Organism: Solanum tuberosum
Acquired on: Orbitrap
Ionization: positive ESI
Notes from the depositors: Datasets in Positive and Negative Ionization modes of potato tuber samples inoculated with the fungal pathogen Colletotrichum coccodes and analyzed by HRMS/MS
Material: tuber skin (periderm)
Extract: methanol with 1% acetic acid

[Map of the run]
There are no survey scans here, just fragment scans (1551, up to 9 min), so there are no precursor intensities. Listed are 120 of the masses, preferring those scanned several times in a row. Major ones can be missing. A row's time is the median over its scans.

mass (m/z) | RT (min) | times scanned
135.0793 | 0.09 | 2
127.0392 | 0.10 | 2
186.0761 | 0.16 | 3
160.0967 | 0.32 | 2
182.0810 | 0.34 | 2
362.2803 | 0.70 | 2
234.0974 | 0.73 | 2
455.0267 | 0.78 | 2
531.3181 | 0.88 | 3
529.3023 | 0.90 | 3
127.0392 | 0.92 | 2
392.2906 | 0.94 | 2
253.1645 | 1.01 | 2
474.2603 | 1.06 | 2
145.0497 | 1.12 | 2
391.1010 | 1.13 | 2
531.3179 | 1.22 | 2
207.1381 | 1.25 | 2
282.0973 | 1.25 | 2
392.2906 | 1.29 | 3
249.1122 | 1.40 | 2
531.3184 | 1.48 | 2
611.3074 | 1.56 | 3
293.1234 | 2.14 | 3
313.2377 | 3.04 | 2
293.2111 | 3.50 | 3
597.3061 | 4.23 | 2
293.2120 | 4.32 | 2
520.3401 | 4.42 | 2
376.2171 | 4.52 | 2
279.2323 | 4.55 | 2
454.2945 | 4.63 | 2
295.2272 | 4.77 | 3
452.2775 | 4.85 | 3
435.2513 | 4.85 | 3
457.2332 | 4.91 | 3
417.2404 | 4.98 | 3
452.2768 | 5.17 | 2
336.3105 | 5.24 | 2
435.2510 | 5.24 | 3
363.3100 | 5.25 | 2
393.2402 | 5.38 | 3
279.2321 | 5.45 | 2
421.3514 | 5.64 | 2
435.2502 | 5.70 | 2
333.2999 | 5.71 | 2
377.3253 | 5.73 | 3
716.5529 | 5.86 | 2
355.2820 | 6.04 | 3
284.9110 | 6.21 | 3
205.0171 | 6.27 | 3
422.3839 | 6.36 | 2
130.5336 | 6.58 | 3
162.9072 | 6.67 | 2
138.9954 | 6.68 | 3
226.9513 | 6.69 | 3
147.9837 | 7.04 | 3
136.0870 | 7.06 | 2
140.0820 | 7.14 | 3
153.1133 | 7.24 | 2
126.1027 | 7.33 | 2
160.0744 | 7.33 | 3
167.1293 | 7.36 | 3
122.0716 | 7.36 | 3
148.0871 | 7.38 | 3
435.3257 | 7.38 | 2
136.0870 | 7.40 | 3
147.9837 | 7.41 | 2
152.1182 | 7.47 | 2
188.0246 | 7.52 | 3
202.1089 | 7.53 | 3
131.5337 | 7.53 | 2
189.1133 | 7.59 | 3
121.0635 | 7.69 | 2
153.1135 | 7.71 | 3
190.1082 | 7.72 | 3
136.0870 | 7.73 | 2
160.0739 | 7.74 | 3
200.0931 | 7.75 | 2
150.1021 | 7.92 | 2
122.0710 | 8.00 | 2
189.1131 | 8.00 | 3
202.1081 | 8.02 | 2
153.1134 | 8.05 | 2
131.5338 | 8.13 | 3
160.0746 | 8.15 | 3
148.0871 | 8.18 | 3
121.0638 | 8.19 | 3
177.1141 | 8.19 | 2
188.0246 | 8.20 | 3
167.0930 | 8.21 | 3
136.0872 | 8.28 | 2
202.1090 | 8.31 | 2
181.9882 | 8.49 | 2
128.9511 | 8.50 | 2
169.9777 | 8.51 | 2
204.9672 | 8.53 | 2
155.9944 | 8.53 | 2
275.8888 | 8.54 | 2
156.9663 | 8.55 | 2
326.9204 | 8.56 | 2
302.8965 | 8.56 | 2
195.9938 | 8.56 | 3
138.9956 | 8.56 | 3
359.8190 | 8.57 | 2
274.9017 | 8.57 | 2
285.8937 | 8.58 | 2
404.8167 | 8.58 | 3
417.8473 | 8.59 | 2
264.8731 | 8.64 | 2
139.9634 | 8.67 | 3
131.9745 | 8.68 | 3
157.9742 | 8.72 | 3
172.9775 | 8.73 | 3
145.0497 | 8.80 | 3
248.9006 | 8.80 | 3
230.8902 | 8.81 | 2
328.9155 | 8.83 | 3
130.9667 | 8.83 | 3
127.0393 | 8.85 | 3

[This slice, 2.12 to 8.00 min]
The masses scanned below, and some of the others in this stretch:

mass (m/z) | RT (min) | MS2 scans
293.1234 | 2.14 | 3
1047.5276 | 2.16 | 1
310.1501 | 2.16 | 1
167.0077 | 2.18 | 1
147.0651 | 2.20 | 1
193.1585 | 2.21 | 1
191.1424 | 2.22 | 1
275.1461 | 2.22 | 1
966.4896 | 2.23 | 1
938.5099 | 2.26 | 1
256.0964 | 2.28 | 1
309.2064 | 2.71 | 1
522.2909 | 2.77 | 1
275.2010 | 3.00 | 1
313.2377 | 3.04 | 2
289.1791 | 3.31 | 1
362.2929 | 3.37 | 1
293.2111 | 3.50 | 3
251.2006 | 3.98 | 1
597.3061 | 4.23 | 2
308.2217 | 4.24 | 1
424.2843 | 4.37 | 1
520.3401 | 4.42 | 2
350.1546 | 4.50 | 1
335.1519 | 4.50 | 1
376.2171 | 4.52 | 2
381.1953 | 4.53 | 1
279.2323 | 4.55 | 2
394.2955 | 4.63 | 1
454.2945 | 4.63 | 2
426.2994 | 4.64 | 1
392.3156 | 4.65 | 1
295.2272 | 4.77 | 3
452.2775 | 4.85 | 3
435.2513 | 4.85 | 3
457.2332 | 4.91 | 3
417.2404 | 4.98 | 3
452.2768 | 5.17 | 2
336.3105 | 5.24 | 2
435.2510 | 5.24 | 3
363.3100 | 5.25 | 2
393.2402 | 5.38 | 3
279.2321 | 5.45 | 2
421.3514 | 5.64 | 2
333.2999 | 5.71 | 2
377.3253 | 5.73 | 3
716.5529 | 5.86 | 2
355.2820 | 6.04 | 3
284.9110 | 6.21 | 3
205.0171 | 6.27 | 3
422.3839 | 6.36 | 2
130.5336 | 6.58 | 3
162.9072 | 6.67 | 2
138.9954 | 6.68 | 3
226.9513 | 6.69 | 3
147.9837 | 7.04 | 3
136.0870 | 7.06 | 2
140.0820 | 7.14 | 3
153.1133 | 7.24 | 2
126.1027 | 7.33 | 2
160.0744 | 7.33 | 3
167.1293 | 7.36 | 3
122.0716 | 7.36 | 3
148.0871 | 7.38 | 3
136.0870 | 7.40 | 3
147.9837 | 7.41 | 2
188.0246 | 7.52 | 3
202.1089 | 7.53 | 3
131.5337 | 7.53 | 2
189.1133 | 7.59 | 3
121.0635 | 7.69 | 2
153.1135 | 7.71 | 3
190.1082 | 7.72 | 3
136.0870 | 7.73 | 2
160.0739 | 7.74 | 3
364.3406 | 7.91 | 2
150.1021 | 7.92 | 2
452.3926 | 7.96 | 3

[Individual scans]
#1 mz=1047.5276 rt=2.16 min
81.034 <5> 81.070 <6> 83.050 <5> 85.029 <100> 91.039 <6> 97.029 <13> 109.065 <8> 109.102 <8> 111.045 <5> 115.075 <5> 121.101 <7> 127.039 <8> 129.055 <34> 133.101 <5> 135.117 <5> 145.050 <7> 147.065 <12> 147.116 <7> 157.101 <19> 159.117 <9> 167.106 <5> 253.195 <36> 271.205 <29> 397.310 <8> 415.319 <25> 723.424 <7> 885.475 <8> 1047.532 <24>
C51H83O22+; most likely C51H84O23 as [M+H-H2O]+. No structure assigned. Confidence 0.93. Class: Steroids and steroid derivatives.
Fragment ions:
  81.034 = C5H5O+
  81.070 = C6H9+
  83.050 = C5H7O+
  85.029 = C4H5O2+
  91.039 = C3H7O3+
  97.029 = C5H5O2+
  109.065 = C7H9O+
  109.102 = C8H13+
  111.045 = C6H7O2+
  115.075 = C6H11O2+
  121.101 = C9H13+
  127.039 = C6H7O3+
  129.055 = C6H9O3+
  133.101 = C10H13+
  135.117 = C10H15+
  145.050 = C6H9O4+
  147.065 = C6H11O4+
  147.116 = C11H15+
  157.101 = C12H13+
  159.117 = C12H15+
  167.106 = C10H15O2+
  253.195 = C19H25+
  271.205 = C19H27O+
  397.310 = C27H41O2+
  415.319 = C27H43O3+
  885.475 = C41H73O20+
  1047.532 = C51H83O22+ (precursor)
Possible structures for C51H84O23 [M+H-H2O]+ (probability):
  0.07 CC(CCC1(O)OC2CC3C4CC=C5CC(OC6OC(COC7OC(CO)C(O)C(O)C7O)C(O)C(O)C6OC6OC(C)C(O)C(O)C6O)CCC5(C)C4CCC3(C)C2C1C)COC1OC(CO)C(O)C(O)C1O
  0.04 Protodeltonin, CC(CCC1(O)OC2CC3C4CC=C5CC(OC6OC(CO)C(OC7OC(CO)C(O)C(O)C7O)C(O)C6OC6OC(C)C(O)C(O)C6O)CCC5(C)C4CCC3(C)C2C1C)COC1OC(CO)C(O)C(O)C1O
  0.89 not listed

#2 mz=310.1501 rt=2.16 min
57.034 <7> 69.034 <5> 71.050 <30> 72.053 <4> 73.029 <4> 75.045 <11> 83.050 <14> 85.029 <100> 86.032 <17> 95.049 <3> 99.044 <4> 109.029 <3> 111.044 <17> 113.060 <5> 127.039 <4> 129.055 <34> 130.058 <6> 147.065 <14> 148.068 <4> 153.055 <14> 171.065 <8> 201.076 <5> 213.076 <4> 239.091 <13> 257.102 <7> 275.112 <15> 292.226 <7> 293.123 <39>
Tentative composition C12H24NO8+. This ion alone may not settle the call. Confidence 0.77.
Fragment ions:
  57.034 = C3H5O+
  69.034 = C4H5O+
  71.050 = C4H7O+
  73.029 = C3H5O2+
  75.045 = C3H7O2+
  83.050 = C5H7O+
  85.029 = C4H5O2+
  111.044 = C6H7O2+
  113.060 = C6H9O2+
  129.055 = C6H9O3+
  147.065 = C6H11O4+
  153.055 = C8H9O3+
  201.076 = C9H13O5+
  213.076 = C10H13O5+
  239.091 = C12H15O5+
  257.102 = C12H17O6+
  275.112 = C12H19O7+
  293.123 = C12H21O8+

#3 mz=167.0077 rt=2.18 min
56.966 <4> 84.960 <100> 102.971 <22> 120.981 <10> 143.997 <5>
Likely inorganic or metal-containing ion. Confidence 0.80.

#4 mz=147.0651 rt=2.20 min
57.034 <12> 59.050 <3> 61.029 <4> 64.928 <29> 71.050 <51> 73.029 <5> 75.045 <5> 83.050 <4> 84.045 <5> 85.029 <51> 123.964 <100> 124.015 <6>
Composition C6H11O4+; not identified further. Much of the strong signal is not assigned to this ion.

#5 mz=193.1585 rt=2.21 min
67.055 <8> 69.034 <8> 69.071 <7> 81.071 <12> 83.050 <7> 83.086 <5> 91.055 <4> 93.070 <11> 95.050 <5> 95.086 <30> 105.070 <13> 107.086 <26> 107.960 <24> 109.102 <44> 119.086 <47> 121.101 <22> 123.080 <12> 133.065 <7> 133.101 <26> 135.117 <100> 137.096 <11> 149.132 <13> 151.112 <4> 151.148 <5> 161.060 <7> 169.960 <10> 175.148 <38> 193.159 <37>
Composition C13H21O+; not identified further. Confidence 1.00.
Fragment ions:
  67.055 = C5H7+
  69.034 = C4H5O+
  69.071 = C5H9+
  81.071 = C6H9+
  83.050 = C5H7O+
  83.086 = C6H11+
  91.055 = C7H7+
  93.070 = C7H9+
  95.050 = C6H7O+
  95.086 = C7H11+
  105.070 = C8H9+
  107.086 = C8H11+
  109.102 = C8H13+
  119.086 = C9H11+
  121.101 = C9H13+
  123.080 = C8H11O+
  133.101 = C10H13+
  135.117 = C10H15+
  137.096 = C9H13O+
  149.132 = C11H17+
  151.112 = C10H15O+
  151.148 = C11H19+
  175.148 = C13H19+
  193.159 = C13H21O+ (precursor)

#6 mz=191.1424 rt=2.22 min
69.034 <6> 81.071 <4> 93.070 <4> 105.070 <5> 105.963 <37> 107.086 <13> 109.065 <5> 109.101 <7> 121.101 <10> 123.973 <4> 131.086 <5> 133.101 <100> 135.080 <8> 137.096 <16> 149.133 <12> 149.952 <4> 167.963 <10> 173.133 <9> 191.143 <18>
Composition C13H19O+; not identified further. Confidence 1.00.
Fragment ions:
  69.034 = C4H5O+
  81.071 = C6H9+
  105.070 = C8H9+
  107.086 = C8H11+
  109.065 = C7H9O+
  109.101 = C8H13+
  121.101 = C9H13+
  131.086 = C10H11+
  133.101 = C10H13+
  135.080 = C9H11O+
  137.096 = C9H13O+
  149.133 = C11H17+
  173.133 = C13H17+
  191.143 = C13H19O+ (precursor)
Possible structures (probability):
  0.04 CC1=CC(=O)CC(C)(C)C1C=CC(C)O as [M+H-H2O]+
  0.04 4-(2,6,6-Trimethylcyclohexa-1,3-dienyl)but-3-en-2-one, CC(=O)C=CC1=C(C)C=CCC1(C)C as [M+H]+
  0.04 CC(=O)C=CC1C(C)=CCC(O)C1(C)C as [M+H-H2O]+
  0.03 Megastigmatrienone, C=CC=CC1C(C)=CC(=O)CC1(C)C as [M+H]+
  0.85 not listed

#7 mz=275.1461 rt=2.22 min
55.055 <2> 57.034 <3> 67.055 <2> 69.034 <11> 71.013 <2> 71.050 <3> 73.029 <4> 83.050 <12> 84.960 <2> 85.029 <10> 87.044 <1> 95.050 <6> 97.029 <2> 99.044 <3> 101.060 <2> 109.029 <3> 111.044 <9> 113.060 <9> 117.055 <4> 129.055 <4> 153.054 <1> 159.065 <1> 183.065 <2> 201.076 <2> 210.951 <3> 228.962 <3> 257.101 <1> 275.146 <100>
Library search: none. No confident formula. By mass alone: 73.029 C3H5O2+, 71.013 C3H3O2+, 69.034 C4H5O+, 67.055 C5H7+, 57.034 C3H5O+, 55.055 C4H7+.

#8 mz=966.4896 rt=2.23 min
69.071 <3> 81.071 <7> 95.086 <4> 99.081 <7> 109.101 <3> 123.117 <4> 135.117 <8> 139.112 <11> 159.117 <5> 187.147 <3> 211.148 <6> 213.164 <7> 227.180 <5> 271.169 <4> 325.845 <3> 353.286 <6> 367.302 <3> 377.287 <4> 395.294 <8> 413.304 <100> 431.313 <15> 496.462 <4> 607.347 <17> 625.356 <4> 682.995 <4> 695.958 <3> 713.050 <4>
C45H76NO21+; most likely C45H72O21 as [M+NH4]+. No structure assigned. Confidence 0.94. Class: Steroids and steroid derivatives.
Fragment ions:
  81.071 = C6H9+
  99.081 = C6H11O+
  135.117 = C10H15+
  139.112 = C9H15O+
  159.117 = C12H15+
  211.148 = C16H19+
  213.164 = C16H21+
  227.180 = C17H23+
  271.169 = C18H23O2+
  353.286 = C25H37O+
  395.294 = C27H39O2+
  413.304 = C27H41O3+
  607.347 = C33H51O10+
  625.356 = C33H53O11+

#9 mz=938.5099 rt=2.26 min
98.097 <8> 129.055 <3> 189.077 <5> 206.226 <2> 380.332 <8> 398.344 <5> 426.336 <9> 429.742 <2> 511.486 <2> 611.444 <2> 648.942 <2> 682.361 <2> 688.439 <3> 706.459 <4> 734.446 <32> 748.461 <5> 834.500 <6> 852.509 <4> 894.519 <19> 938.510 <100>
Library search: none. No confident formula. Precursor loses CO2 to 894.519, C3H2O3 to 852.509. By mass alone: 98.097 C6H12N+.

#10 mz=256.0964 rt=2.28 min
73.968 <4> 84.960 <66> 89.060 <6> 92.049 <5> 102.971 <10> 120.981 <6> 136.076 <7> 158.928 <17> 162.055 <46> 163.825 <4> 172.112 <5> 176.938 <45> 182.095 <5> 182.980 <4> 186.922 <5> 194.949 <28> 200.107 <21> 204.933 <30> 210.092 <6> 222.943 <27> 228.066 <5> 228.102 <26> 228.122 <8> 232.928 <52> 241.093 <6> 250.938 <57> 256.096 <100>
Likely inorganic or metal-containing ion. Confidence 0.80.

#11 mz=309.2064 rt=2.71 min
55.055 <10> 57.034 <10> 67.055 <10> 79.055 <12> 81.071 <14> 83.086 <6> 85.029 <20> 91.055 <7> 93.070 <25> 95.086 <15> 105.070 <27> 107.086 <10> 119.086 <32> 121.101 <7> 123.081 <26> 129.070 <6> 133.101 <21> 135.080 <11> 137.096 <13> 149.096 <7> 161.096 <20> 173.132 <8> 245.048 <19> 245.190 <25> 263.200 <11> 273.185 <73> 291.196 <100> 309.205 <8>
Composition C18H29O4+; not identified further. Confidence 1.00.
Fragment ions:
  55.055 = C4H7+
  57.034 = C3H5O+
  67.055 = C5H7+
  79.055 = C6H7+
  81.071 = C6H9+
  83.086 = C6H11+
  85.029 = C4H5O2+
  91.055 = C7H7+
  93.070 = C7H9+
  95.086 = C7H11+
  105.070 = C8H9+
  107.086 = C8H11+
  119.086 = C9H11+
  121.101 = C9H13+
  123.081 = C8H11O+
  129.070 = C10H9+
  133.101 = C10H13+
  135.080 = C9H11O+
  137.096 = C9H13O+
  149.096 = C10H13O+
  161.096 = C11H13O+
  173.132 = C13H17+
  245.190 = C17H25O+
  263.200 = C17H27O2+
  273.185 = C18H25O2+
  291.196 = C18H27O3+
  309.205 = C18H29O4+ (precursor)

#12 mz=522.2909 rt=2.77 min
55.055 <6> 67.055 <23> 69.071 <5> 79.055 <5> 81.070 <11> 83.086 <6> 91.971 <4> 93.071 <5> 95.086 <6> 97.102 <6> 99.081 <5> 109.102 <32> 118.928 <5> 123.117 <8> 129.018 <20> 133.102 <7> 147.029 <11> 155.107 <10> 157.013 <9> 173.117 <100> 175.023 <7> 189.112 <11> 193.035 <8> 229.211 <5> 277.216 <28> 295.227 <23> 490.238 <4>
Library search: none. Candidate ion formulas, none certain: C24H44NO11+ 0.48. By mass alone: 133.102 C10H13+, 123.117 C9H15+, 109.102 C8H13+, 97.102 C7H13+, 95.086 C7H11+, 83.086 C6H11+, 81.070 C6H9+, 67.055 C5H7+, 55.055 C4H7+.

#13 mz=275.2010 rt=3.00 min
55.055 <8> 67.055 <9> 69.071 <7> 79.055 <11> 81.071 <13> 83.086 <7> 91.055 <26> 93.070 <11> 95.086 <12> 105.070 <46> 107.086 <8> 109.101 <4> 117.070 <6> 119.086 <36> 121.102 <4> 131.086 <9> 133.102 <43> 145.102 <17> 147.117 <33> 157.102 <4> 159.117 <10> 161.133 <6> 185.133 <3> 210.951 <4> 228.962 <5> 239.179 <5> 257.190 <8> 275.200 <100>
Composition C18H27O2+; not identified further. Confidence 1.00. Class: Fatty Acyls.
Fragment ions:
  55.055 = C4H7+
  67.055 = C5H7+
  69.071 = C5H9+
  79.055 = C6H7+
  81.071 = C6H9+
  83.086 = C6H11+
  91.055 = C7H7+
  93.070 = C7H9+
  95.086 = C7H11+
  105.070 = C8H9+
  107.086 = C8H11+
  109.101 = C8H13+
  117.070 = C9H9+
  119.086 = C9H11+
  121.102 = C9H13+
  131.086 = C10H11+
  133.102 = C10H13+
  145.102 = C11H13+
  147.117 = C11H15+
  157.102 = C12H13+
  159.117 = C12H15+
  161.133 = C12H17+
  185.133 = C14H17+
  239.179 = C18H23+
  257.190 = C18H25O+
  275.200 = C18H27O2+ (precursor)

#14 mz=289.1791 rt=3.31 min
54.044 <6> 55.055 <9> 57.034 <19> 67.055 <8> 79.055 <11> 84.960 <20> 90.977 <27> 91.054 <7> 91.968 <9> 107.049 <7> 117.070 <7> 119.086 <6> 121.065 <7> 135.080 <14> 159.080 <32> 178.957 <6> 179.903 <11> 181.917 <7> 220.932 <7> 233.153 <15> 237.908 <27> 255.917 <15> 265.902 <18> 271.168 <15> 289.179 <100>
Composition C18H25O3+; not identified further. Confidence 0.94.
Fragment ions:
  55.055 = C4H7+
  57.034 = C3H5O+
  67.055 = C5H7+
  79.055 = C6H7+
  91.054 = C7H7+
  107.049 = C7H7O+
  117.070 = C9H9+
  119.086 = C9H11+
  121.065 = C8H9O+
  135.080 = C9H11O+
  159.080 = C11H11O+
  233.153 = C15H21O2+
  271.168 = C18H23O2+
  289.179 = C18H25O3+ (precursor)
Possible structures for C18H24O3 [M+H]+ (probability):
  0.06 7alpha-hydroxy-17beta-estradiol, CC12CCC3c4ccc(O)cc4CC(O)C3C1CCC2O
  0.05 11beta-hydroxy-17beta-estradiol, CC12CC(O)C3c4ccc(O)cc4CCC3C1CCC2O
  0.04 CC12CC(O)C3c4cc(O)ccc4CCC3C1CCC2O
  0.85 not listed

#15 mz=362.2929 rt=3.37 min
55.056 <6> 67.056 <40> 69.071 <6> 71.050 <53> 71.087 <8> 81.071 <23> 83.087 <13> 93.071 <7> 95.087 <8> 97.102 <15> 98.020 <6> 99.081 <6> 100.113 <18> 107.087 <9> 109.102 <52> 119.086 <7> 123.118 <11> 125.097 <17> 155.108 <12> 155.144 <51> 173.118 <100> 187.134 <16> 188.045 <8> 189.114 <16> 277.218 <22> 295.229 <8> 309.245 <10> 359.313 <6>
Tentatively the lipid FA 19:1;O3 (C19H36O5, [M+NH4]+). Confidence 0.64.
Fragment ions:
  67.056 = C5H7+
  69.071 = C5H9+
  71.050 = C4H7O+
  71.087 = C5H11+
  81.071 = C6H9+
  83.087 = C6H11+
  93.071 = C7H9+
  95.087 = C7H11+
  97.102 = C7H13+
  99.081 = C6H11O+
  107.087 = C8H11+
  109.102 = C8H13+
  119.086 = C9H11+
  123.118 = C9H15+
  125.097 = C8H13O+
  155.144 = C10H19O+
  173.118 = C9H17O3+
  187.134 = C10H19O3+
  189.114 = C9H17O4+
  277.218 = C18H29O2+
  295.229 = C18H31O3+
  309.245 = C19H33O3+

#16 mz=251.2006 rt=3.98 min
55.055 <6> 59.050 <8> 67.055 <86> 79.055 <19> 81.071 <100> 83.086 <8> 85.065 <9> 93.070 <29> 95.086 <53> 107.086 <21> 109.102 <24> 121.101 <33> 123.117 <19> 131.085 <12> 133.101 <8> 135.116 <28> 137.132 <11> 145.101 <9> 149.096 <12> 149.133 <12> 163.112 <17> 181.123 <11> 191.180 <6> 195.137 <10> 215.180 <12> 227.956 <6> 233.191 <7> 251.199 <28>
Composition C16H27O2+; not identified further. Confidence 1.00. Class: Fatty Acyls.
Fragment ions:
  55.055 = C4H7+
  59.050 = C3H7O+
  67.055 = C5H7+
  79.055 = C6H7+
  81.071 = C6H9+
  83.086 = C6H11+
  85.065 = C5H9O+
  93.070 = C7H9+
  95.086 = C7H11+
  107.086 = C8H11+
  109.102 = C8H13+
  121.101 = C9H13+
  123.117 = C9H15+
  131.085 = C10H11+
  133.101 = C10H13+
  135.116 = C10H15+
  137.132 = C10H17+
  149.096 = C10H13O+
  149.133 = C11H17+
  163.112 = C11H15O+
  181.123 = C11H17O2+
  191.180 = C14H23+
  195.137 = C12H19O2+
  215.180 = C16H23+
  233.191 = C16H25O+
  251.199 = C16H27O2+ (precursor)

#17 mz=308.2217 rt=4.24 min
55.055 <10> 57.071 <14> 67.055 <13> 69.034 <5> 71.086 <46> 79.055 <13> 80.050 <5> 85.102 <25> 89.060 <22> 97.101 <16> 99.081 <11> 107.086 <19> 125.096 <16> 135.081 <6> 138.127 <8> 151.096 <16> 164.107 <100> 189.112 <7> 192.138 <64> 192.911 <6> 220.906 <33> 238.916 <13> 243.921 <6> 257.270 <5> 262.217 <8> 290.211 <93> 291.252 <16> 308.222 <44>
Composition C18H30NO3+; not identified further. Confidence 0.99.
Fragment ions:
  55.055 = C4H7+
  57.071 = C4H9+
  67.055 = C5H7+
  69.034 = C4H5O+
  71.086 = C5H11+
  79.055 = C6H7+
  80.050 = C5H6N+
  85.102 = C6H13+
  97.101 = C7H13+
  99.081 = C6H11O+
  107.086 = C8H11+
  125.096 = C8H13O+
  135.081 = C9H11O+
  138.127 = C9H16N+
  164.107 = C10H14NO+
  192.138 = C12H18NO+
  262.217 = C17H28NO+
  290.211 = C18H28NO2+
  308.222 = C18H30NO3+ (precursor)

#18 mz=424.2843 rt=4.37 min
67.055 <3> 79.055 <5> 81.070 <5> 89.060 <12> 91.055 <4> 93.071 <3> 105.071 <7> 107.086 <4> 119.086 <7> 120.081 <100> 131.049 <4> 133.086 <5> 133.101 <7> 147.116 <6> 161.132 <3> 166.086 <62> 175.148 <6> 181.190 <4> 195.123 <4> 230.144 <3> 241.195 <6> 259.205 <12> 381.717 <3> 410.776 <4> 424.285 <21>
C27H38NO3+; most likely C27H37NO3 as [M+H]+. No structure assigned. Confidence 0.93. Class: Carboxylic acids and derivatives.
Fragment ions:
  79.055 = C6H7+
  81.070 = C6H9+
  91.055 = C7H7+
  105.071 = C8H9+
  119.086 = C9H11+
  120.081 = C8H10N+
  133.101 = C10H13+
  166.086 = C9H12NO2+
  175.148 = C13H19+
  241.195 = C18H25+
  259.205 = C18H27O+
  424.285 = C27H38NO3+ (precursor)

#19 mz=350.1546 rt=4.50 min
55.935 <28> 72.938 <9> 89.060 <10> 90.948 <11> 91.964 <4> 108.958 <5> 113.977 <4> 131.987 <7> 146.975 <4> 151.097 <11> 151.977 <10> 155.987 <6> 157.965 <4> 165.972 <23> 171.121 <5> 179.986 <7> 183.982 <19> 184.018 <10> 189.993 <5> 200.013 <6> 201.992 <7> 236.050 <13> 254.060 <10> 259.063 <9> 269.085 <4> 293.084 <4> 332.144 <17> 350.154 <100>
Likely iron adduct ion: FeC18H30O3+. Confidence 0.92.

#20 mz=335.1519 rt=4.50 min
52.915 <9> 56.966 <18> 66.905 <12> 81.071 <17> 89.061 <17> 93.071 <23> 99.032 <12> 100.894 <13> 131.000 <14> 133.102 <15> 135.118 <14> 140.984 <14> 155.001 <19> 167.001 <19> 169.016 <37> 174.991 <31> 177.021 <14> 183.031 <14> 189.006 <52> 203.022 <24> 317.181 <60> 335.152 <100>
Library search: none. No confident formula. By mass alone: 135.118 C10H15+, 133.102 C10H13+, 93.071 C7H9+, 89.061 C4H9O2+, 81.071 C6H9+. Commonly read as 89.061 (polyethylene glycol unit), though other structures fit.

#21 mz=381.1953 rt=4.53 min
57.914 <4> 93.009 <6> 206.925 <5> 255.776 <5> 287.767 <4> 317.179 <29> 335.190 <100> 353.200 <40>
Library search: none. Candidate ion formulas, none certain: C18H29N4O3S+ 0.20; C17H35O5P2+ 0.11. Precursor loses CO to 353.200, CH2O2 to 335.190, CH2O2 + H2O to 317.179.

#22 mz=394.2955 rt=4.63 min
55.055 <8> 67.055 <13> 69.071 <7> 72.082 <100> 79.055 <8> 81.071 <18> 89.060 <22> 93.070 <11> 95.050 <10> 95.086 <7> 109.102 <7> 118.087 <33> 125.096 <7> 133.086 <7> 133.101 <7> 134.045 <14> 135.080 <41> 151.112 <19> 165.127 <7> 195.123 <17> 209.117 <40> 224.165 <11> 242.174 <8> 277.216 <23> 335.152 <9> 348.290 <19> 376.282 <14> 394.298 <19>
Composition C23H40NO4+; not identified further. Confidence 1.00. Class: Carboxylic acids and derivatives.
Fragment ions:
  55.055 = C4H7+
  67.055 = C5H7+
  69.071 = C5H9+
  72.082 = C4H10N+
  79.055 = C6H7+
  81.071 = C6H9+
  93.070 = C7H9+
  95.050 = C6H7O+
  95.086 = C7H11+
  109.102 = C8H13+
  118.087 = C5H12NO2+
  125.096 = C8H13O+
  133.101 = C10H13+
  134.045 = C4H8NO4+
  135.080 = C9H11O+
  151.112 = C10H15O+
  165.127 = C11H17O+
  209.117 = C12H17O3+
  224.165 = C13H22NO2+
  242.174 = C13H24NO3+
  277.216 = C18H29O2+
  348.290 = C22H38NO2+
  394.298 = C23H40NO4+ (precursor)

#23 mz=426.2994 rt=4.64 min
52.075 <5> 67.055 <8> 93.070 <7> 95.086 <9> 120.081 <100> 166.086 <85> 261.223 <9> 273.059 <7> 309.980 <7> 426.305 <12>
[M+H]+ of C27H39NO3. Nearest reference: FA 18:3 amide of phenylalanine; the fit is partial. The chain is known only by its carbons and double bonds. Class: N-acyl amide.
Fragment ions:
  67.055 = C5H7+
  93.070 = C7H9+
  95.086 = C7H11+
  120.081 = C8H10N+
  166.086 = C9H12NO2+
  261.223 = C18H29O+
  426.305 = C27H40NO3+ (precursor)

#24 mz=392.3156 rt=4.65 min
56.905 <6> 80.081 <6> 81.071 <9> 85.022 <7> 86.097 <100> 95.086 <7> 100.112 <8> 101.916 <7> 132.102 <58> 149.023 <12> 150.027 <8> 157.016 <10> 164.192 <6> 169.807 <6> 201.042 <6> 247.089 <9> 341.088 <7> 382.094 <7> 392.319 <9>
C24H42NO3+; most likely C24H41NO3 as [M+H]+. No structure assigned. Confidence 0.92. Class: Carboxylic acids and derivatives.
Fragment ions:
  81.071 = C6H9+
  86.097 = C5H12N+
  95.086 = C7H11+
  100.112 = C6H14N+
  132.102 = C6H14NO2+
  149.023 = C8H5O3+
  392.319 = C24H42NO3+ (precursor)

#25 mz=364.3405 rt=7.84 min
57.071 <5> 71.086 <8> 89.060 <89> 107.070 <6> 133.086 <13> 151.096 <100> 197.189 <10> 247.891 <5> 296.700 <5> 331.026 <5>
Tentatively 2-[2-(2-tetradecoxyethoxy)ethoxy]ethanol, CCCCCCCCCCCCCCOCCOCCOCCO or a related isomer (C20H42O4, [M+NH4]+). Confidence 0.58. Class: Organooxygen compounds.
Fragment ions:
  57.071 = C4H9+
  71.086 = C5H11+
  107.070 = C4H11O3+
  151.096 = C6H15O4+

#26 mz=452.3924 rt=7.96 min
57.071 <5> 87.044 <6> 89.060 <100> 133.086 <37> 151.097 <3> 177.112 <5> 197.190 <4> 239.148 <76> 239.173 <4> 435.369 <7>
[M+NH4]+ of C24H50O6; probably CCCCCCCCCCCCCCOCCOCCOCCOCCOCCO or a near isomer. Confidence 0.75. Class: Organooxygen compounds.
Fragment ions:
  57.071 = C4H9+
  87.044 = C4H7O2+
  197.190 = C13H25O+
  435.369 = C24H51O6+

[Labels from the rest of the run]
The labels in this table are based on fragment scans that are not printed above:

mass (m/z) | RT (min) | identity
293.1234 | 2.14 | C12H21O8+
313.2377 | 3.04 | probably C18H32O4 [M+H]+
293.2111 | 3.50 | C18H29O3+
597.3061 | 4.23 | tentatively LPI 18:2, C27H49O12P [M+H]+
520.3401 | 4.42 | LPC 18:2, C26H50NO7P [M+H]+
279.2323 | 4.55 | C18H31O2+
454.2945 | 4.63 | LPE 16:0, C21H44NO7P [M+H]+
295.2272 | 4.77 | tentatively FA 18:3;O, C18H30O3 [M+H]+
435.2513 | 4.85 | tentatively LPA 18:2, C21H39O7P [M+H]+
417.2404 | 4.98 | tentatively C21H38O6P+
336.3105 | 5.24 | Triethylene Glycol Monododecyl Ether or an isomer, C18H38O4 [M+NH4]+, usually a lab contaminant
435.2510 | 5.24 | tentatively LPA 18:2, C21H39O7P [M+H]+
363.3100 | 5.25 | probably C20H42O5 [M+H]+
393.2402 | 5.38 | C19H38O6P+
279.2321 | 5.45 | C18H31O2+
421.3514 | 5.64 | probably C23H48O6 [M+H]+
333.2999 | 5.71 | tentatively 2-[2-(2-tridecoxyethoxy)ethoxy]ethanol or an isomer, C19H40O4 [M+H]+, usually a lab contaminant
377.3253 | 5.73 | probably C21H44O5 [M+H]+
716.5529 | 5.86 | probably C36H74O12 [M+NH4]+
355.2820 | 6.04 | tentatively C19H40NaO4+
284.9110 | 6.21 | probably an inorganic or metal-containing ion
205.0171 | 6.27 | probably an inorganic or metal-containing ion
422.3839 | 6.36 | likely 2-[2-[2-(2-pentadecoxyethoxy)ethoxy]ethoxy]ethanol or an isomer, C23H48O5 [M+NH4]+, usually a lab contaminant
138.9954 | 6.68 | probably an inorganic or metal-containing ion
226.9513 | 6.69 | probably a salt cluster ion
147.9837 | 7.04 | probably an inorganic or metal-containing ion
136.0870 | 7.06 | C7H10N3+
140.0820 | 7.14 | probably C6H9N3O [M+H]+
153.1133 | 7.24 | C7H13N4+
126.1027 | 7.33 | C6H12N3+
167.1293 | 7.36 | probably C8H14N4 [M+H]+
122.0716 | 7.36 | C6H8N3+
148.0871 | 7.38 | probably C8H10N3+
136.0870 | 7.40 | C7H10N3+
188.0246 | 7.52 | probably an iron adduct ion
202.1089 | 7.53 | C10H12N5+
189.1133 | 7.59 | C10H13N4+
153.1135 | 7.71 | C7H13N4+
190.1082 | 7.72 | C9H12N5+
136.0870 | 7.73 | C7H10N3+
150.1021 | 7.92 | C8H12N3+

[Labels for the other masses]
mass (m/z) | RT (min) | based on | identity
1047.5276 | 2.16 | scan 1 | probably C51H84O23 [M+H-H2O]+
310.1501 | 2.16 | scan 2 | tentatively C12H24NO8+
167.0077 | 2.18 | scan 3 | probably an inorganic or metal-containing ion
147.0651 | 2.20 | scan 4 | probably C6H11O4+ (the spectrum may be mixed)
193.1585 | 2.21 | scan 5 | C13H21O+
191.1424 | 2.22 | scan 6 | C13H19O+
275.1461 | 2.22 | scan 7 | unknown
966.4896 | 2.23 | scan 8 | probably C45H72O21 [M+NH4]+
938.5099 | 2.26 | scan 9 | unknown
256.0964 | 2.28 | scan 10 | probably an inorganic or metal-containing ion
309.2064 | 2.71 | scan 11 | C18H29O4+
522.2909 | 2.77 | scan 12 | unknown
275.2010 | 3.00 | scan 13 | C18H27O2+
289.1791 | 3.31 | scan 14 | C18H25O3+
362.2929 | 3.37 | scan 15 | tentatively FA 19:1;O3, C19H36O5 [M+NH4]+
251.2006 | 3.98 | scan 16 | C16H27O2+
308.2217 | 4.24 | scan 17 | C18H30NO3+
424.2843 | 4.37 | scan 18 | probably C27H37NO3 [M+H]+
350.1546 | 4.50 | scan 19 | probably an iron adduct ion
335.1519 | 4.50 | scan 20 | unknown
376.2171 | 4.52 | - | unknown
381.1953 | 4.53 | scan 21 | unknown
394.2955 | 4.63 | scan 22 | C23H40NO4+
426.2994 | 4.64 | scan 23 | tentatively FA 18:3 amide of phenylalanine or an isomer, C27H39NO3 [M+H]+
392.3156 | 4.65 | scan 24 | probably C24H41NO3 [M+H]+
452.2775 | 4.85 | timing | probably [M+NH4]+ of the molecule that gives 435.2513 (tentatively LPA 18:2)
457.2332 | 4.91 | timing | probably [M+Na]+ of the molecule that gives 435.2513 (tentatively LPA 18:2)
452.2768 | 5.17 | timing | probably [M+NH4]+ of the molecule that gives 435.2510 (tentatively LPA 18:2)
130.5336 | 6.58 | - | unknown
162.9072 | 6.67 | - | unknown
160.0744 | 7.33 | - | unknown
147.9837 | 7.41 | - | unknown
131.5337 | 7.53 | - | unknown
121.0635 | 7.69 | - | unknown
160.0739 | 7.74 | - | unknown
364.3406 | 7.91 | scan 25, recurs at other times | tentatively 2-[2-(2-tetradecoxyethoxy)ethoxy]ethanol or an isomer, C20H42O4 [M+NH4]+, usually a lab contaminant (perhaps background, or a peak's tail)
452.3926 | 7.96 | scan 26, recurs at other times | likely CCCCCCCCCCCCCCOCCOCCOCCOCCOCCO or an isomer, C24H50O6 [M+NH4]+, usually a lab contaminant (perhaps background, or a peak's tail)

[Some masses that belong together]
- At 4.85 min, 3 masses probably come from one molecule, tentatively LPA 18:2 (C21H39O7P): 435.2513 [M+H]+, 457.2332 [M+Na]+ and 452.2775 [M+NH4]+.
- At 5.24 min, 2 masses probably come from one molecule, tentatively LPA 18:2 (C21H39O7P): 435.2510 [M+H]+ and 452.2768 [M+NH4]+.